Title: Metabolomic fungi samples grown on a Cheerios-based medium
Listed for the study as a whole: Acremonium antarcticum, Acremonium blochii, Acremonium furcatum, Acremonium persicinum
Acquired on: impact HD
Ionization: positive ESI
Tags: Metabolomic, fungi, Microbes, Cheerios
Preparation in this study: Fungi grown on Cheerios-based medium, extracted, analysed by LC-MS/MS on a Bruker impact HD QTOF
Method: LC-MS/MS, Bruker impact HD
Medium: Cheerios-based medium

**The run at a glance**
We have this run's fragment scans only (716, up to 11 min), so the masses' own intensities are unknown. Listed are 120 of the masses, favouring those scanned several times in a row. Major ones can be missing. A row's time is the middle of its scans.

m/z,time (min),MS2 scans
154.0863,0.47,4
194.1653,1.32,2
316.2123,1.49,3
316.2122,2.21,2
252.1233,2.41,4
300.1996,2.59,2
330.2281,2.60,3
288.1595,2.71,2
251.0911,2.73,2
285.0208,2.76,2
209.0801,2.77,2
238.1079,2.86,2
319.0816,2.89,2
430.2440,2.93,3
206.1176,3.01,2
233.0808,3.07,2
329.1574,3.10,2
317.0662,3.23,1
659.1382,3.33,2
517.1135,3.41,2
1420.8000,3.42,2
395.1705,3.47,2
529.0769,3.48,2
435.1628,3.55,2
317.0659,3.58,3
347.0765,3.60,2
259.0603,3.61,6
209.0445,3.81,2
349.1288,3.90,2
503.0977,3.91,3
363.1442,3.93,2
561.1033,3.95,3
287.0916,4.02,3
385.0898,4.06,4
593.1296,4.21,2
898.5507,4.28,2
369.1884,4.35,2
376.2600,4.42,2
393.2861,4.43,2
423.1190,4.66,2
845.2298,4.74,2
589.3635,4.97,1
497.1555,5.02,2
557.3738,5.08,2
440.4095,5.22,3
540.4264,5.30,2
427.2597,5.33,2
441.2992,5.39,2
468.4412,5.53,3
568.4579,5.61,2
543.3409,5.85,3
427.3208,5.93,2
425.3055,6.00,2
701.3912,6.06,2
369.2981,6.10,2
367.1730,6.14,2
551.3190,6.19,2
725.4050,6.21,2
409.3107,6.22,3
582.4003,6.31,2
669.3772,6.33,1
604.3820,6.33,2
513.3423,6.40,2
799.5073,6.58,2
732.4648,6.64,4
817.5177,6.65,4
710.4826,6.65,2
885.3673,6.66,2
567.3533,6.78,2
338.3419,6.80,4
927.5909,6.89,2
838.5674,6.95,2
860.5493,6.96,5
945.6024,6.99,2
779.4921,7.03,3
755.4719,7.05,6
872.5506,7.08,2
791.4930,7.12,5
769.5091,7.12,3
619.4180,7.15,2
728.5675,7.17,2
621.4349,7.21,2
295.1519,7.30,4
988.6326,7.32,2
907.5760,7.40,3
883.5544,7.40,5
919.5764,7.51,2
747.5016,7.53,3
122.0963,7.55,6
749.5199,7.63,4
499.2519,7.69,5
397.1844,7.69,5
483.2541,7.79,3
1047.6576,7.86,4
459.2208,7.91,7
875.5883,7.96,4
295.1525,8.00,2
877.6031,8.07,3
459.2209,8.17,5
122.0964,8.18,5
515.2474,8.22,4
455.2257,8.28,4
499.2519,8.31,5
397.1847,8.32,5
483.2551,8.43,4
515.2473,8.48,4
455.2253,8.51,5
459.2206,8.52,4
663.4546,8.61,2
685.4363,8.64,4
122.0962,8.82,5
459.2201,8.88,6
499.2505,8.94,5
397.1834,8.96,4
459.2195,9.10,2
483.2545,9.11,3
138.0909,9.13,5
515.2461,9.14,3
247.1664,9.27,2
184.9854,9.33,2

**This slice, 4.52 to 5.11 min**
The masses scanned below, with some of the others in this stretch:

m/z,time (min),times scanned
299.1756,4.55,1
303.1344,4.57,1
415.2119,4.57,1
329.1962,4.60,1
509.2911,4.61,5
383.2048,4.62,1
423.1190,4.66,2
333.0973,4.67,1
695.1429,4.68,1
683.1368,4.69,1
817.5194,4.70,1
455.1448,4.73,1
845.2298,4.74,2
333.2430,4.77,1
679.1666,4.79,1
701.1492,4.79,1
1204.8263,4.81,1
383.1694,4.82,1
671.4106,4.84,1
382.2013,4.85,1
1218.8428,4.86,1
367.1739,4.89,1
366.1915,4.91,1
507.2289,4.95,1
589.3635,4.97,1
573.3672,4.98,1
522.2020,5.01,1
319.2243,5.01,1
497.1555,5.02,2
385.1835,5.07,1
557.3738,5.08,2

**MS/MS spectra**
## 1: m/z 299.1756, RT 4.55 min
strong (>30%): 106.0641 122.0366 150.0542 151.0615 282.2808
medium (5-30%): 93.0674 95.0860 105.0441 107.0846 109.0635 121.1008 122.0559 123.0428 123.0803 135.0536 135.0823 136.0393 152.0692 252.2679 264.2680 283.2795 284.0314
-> Best ion formula, uncertain: C18H23N2O2+. A better scan would help confirm this.

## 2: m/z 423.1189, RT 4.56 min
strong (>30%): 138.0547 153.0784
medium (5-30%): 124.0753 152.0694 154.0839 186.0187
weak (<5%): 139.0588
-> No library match. Formula: undetermined. Low-mass fragments fit 138.0547 C7H8NO2+, 124.0753 C7H10NO+.

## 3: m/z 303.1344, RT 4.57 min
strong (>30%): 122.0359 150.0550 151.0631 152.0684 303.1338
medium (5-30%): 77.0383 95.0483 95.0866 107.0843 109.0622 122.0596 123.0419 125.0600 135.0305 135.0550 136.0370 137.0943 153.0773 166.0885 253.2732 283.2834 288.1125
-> The ion at 152.0684 would be the monomer if this is a proton-bound dimer. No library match. Formula: undetermined. Low-mass fragments fit 153.0773 C6H9N4O+, 125.0600 C7H9O2+, 122.0596 C7H8NO+, 77.0383 C6H5+.

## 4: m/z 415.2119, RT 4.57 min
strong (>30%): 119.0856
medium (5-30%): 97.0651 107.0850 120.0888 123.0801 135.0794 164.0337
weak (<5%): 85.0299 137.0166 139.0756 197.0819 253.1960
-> Best ion formula, uncertain: C24H31O6+.
Peak formulas, by exact mass: 139.0756 C8H11O2+; 135.0794 C9H11O+; 123.0801 C8H11O+; 119.0856 C9H11+; 107.0850 C8H11+; 97.0651 C6H9O+

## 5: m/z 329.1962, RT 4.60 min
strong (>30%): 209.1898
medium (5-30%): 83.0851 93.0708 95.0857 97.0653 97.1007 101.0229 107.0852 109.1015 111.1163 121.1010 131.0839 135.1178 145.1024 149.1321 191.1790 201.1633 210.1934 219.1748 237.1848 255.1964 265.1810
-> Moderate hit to 2-[(1S)-1-carboxyundecyl]-5-oxotetrahydrofuran-2-carboxylic acid, CCCCCCCCCCC(C(=O)O)C1(C(=O)O)CCC(=O)O1; C17H28O6 as [M+H]+. The formula is firmer than the structure. The spectrum does not place double bonds or branches.
Peak formulas, by exact mass: 237.1848 C15H25O2+; 219.1748 C15H23O+; 209.1898 C14H25O+; 201.1633 C15H21+; 191.1790 C14H23+; 121.1010 C9H13+; 111.1163 C8H15+; 109.1015 C8H13+; 107.0852 C8H11+; 101.0229 C4H5O3+; 97.0653 C6H9O+; 95.0857 C7H11+; 83.0851 C6H11+

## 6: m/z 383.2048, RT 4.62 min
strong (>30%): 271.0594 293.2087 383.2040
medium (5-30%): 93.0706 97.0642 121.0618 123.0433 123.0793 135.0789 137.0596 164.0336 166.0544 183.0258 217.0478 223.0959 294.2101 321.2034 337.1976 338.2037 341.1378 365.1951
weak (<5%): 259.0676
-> Best ion formula, uncertain: C18H32NaO7+.
Peak formulas, by exact mass: 383.2040 precursor; 337.1976 C17H30NaO5+; 321.2034 C17H30NaO4+; 293.2087 C16H30NaO3+; 183.0258 C6H8NaO5+; 137.0596 C8H9O2+; 135.0789 C7H12NaO+; 123.0793 C8H11O+; 121.0618 C6H10NaO+; 97.0642 C6H9O+; 93.0706 C7H9+

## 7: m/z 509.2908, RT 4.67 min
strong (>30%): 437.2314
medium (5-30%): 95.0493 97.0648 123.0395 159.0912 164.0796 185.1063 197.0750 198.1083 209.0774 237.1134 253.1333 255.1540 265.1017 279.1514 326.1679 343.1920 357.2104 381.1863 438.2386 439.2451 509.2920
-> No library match. Formula: undetermined. Low-mass fragments fit 159.0912 C10H11N2+, 97.0648 C6H9O+, 95.0493 C6H7O+. Commonly read as 159.0912 (tryptophan immonium), though other structures fit.

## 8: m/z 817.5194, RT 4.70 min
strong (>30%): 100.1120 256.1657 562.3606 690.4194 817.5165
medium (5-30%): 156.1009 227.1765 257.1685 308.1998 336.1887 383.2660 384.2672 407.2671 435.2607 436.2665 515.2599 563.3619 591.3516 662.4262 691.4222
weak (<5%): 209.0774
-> Best ion formula, uncertain: C41H69N8O9+.
Peak formulas, by exact mass: 817.5165 precursor; 562.3606 C29H48N5O6+; 515.2599 C25H35N6O6+; 407.2671 C22H31N8+; 308.1998 C21H26NO+; 256.1657 C12H22N3O3+; 156.1009 C8H14NO2+; 100.1120 C6H14N+

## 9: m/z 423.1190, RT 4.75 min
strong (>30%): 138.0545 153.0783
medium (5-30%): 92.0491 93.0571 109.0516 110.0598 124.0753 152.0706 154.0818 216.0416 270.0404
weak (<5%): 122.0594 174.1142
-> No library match. Formula: undetermined. Low-mass fragments fit 152.0706 C8H10NO2+, 138.0545 C7H8NO2+, 124.0753 C7H10NO+, 110.0598 C6H8NO+, 92.0491 C6H6N+.

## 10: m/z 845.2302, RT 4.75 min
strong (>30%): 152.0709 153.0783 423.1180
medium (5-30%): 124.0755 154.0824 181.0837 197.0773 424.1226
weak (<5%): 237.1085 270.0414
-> The ion at 423.1180 would be the monomer if this is a proton-bound dimer. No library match. Formula: undetermined. Low-mass fragments fit 152.0709 C8H10NO2+, 124.0755 C7H10NO+.

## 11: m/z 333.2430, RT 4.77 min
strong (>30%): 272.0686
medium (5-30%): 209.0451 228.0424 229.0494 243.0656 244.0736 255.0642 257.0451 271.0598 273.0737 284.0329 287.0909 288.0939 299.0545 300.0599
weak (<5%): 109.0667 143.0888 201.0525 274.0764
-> Composition C21H33O3+; not identified further. A better scan would help confirm this. Some main peaks are unassigned, so the spectrum may be mixed.

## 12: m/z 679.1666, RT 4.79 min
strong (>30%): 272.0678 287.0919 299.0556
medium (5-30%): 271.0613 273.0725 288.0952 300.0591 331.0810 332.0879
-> Best ion formula, uncertain: C34H31O15+.
Peak formulas, by exact mass: 331.0810 C17H15O7+; 299.0556 C16H11O6+; 287.0919 C16H15O5+; 272.0678 C15H12O5+•

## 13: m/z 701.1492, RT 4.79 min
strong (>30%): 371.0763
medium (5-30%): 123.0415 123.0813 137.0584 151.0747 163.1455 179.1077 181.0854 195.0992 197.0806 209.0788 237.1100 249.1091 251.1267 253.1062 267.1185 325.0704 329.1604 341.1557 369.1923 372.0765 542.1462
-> Likely formula C34H30O15 ([M+Na]+, ion C34H30NaO15+). Class: Depsides and depsidones. Another ion of the same compound would help confirm this.
Peak formulas, by exact mass: 371.0763 C19H15O8+; 325.0704 C18H13O6+; 253.1062 C13H17O5+; 251.1267 C14H19O4+; 249.1091 C12H18NaO4+; 237.1100 C11H18NaO4+; 209.0788 C9H14NaO4+; 197.0806 C10H13O4+; 195.0992 C9H16NaO3+; 181.0854 C10H13O3+; 151.0747 C9H11O2+

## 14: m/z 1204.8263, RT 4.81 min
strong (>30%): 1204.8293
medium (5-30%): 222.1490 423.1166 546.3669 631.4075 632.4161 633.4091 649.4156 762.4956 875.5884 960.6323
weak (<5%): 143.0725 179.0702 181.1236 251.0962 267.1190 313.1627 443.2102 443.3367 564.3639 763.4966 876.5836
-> Composition C61H110N11O13+; not identified further.
Peak formulas, by exact mass: 1204.8293 precursor; 960.6323 C45H86N9O13+; 222.1490 C13H20NO2+; 179.0702 C10H11O3+; 143.0725 C10H9N+•

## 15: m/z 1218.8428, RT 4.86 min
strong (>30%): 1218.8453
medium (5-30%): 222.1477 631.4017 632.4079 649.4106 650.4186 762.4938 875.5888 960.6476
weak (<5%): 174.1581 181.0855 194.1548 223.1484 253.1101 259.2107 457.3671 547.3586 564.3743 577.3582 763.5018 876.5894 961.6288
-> [M+H]+ of C62H111N11O13; probably Leucinostatin A, CCC(=O)CC(O)CC(C)CC(NC(=O)C1CC(C)CN1C(=O)C=CC(C)CC)C(=O)NC(C(=O)NC(C)(C)C(=O)NC(CC(C)C)C(=O)NC(CC(C)C)C(=O)NC(C)(C)C(=O)NC(C)(C)C(=O)NCCC(=O)NC(C)CN(C)C)C(O)C(C)C or a near isomer.
Peak formulas, by exact mass: 1218.8453 precursor; 457.3671 C30H49O3+; 253.1101 C16H15NO2+•; 181.0855 C10H13O3+

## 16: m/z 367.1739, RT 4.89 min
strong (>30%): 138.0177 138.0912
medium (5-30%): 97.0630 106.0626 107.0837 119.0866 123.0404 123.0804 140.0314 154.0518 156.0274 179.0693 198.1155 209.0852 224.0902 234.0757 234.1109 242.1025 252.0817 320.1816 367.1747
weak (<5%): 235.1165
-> Best ion formula, uncertain: C17H28NaO7+. The call may need more than this one scan. Some main peaks are unassigned, so the spectrum may be mixed.

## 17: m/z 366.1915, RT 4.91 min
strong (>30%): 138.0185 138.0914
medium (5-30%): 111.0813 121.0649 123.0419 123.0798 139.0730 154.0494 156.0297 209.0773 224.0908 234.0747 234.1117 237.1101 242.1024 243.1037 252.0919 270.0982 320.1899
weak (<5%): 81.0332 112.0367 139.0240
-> Best ion formula, uncertain: C19H28NO6+.
Candidates for C19H27NO6 [M+H]+, with the chance of each: Harzianic acid, CCCC=CC=CC(O)=C1C(=O)C(CC(O)(C(=O)O)C(C)C)N(C)C1=O: 0.32; CCCC=CC=CC(O)=C1C(=O)NC(CC(O)(C(=O)O)C(C)CC)C1=O (in silico): 0.06; something else: 0.62
Peak formulas, by exact mass: 242.1024 C11H16NO5+; 234.1117 C13H16NO3+; 224.0908 C11H14NO4+; 156.0297 C6H6NO4+; 154.0494 C7H8NO3+; 138.0914 C8H12NO+; 138.0185 C6H4NO3+; 123.0798 C8H11O+; 121.0649 C8H9O+; 111.0813 C7H11O+; 81.0332 C5H5O+

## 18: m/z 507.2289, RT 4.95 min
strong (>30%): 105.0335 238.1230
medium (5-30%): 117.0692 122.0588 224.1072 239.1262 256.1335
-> Asperphenamate, C32H30N2O4, [M+H]+, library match (level 2). SMILES O=C(NC(COC(=O)C(Cc1ccccc1)NC(=O)c1ccccc1)Cc1ccccc1)c1ccccc1.
Peak formulas, by exact mass: 256.1335 C16H18NO2+; 238.1230 C16H16NO+ (piece *CC(Cc1ccccc1)NC(=O)c1ccccc1); 224.1072 C15H14NO+ (piece *C(Cc1ccccc1)NC(=O)c1ccccc1); 117.0692 C9H9+; 105.0335 C7H5O+ benzoyl

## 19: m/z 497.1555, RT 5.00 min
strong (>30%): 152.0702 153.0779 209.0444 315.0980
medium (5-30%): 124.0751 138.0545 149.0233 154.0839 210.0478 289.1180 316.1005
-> Likely formula C25H24N2O9 ([M+H]+, ion C25H25N2O9+). Class: Benzene and substituted derivatives.
Peak formulas, by exact mass: 315.0980 C16H15N2O5+; 289.1180 C15H17N2O4+; 209.0444 C10H9O5+; 153.0779 C8H11NO2+•; 152.0702 C8H10NO2+; 149.0233 C8H5O3+; 138.0545 C7H8NO2+; 124.0751 C7H10NO+

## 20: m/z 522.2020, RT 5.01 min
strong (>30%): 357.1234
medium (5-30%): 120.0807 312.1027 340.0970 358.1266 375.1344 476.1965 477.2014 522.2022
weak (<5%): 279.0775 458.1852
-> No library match. Formula: undetermined. Precursor loses CH2O2 to 476.1965. Low-mass fragments fit 120.0807 C8H10N+.

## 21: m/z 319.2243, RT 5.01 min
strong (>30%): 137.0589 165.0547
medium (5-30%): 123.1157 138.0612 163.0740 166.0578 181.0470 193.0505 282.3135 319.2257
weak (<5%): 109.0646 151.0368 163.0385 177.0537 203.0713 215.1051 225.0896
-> Best ion formula, uncertain: C20H31O3+.
Peak formulas, by exact mass: 319.2257 precursor; 177.0537 C10H9O3+; 165.0547 C9H9O3+; 163.0385 C9H7O3+; 137.0589 C8H9O2+; 123.1157 C9H15+; 109.0646 C7H9O+

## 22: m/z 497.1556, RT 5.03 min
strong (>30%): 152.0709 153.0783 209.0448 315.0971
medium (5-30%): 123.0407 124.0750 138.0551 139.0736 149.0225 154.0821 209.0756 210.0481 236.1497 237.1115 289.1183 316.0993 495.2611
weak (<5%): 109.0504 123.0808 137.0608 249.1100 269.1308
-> Likely formula C25H24N2O9 ([M+H]+, ion C25H25N2O9+). Class: Benzene and substituted derivatives.
Peak formulas, by exact mass: 315.0971 C16H15N2O5+; 289.1183 C15H17N2O4+; 237.1115 C13H17O4+; 209.0448 C10H9O5+; 153.0783 C8H11NO2+•; 152.0709 C8H10NO2+; 149.0225 C8H5O3+; 138.0551 C7H8NO2+; 124.0750 C7H10NO+; 123.0808 C8H11O+; 109.0504 C3H9O4+

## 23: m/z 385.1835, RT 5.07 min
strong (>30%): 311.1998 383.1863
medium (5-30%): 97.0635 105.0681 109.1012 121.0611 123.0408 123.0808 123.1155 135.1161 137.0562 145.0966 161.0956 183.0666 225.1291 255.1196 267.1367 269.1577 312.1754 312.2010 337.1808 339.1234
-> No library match. Formula: undetermined. Low-mass fragments fit 145.0966 C6H13N2O2+, 135.1161 C10H15+, 123.0808 C8H11O+, 109.1012 C8H13+.

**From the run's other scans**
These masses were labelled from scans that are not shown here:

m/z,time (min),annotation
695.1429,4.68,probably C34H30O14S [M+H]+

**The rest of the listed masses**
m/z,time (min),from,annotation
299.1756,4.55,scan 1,tentatively C18H23N2O2+
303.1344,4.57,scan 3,not assigned
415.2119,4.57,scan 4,tentatively C24H31O6+
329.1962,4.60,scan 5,"tentatively 2-[(1S)-1-carboxyundecyl]-5-oxotetrahydrofuran-2-carboxylic acid or an isomer, C17H28O6 [M+H]+"
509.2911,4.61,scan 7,not assigned
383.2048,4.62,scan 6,tentatively C18H32NaO7+
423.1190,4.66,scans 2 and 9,not assigned
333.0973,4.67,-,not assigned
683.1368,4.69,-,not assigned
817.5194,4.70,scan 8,tentatively C41H69N8O9+
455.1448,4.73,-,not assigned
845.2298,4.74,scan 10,not assigned
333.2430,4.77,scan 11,probably C21H33O3+ (the spectrum may be mixed)
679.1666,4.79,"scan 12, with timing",probably [M+H]+ of the molecule that gives 701.1492 (C34H30O15)
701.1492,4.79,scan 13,probably C34H30O15 [M+Na]+
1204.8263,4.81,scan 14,C61H110N11O13+
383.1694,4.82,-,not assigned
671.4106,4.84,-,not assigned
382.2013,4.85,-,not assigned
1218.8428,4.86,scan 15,"likely Leucinostatin A or an isomer, C62H111N11O13 [M+H]+"
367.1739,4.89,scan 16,tentatively C17H28NaO7+ (the spectrum may be mixed)
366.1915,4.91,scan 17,tentatively C19H28NO6+
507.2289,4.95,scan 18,"putatively Asperphenamate, C32H30N2O4 [M+H]+"
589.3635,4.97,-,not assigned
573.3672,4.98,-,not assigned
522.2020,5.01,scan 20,not assigned
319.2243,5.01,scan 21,tentatively C20H31O3+
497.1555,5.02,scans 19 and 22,probably C25H24N2O9 [M+H]+
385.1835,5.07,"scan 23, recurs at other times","not assigned (perhaps background, or a peak's tail)"
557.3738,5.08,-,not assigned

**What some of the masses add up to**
- At 4.79 min, 2 masses probably come from one molecule, C34H30O15: 701.1492 [M+Na]+ and 679.1666 [M+H]+.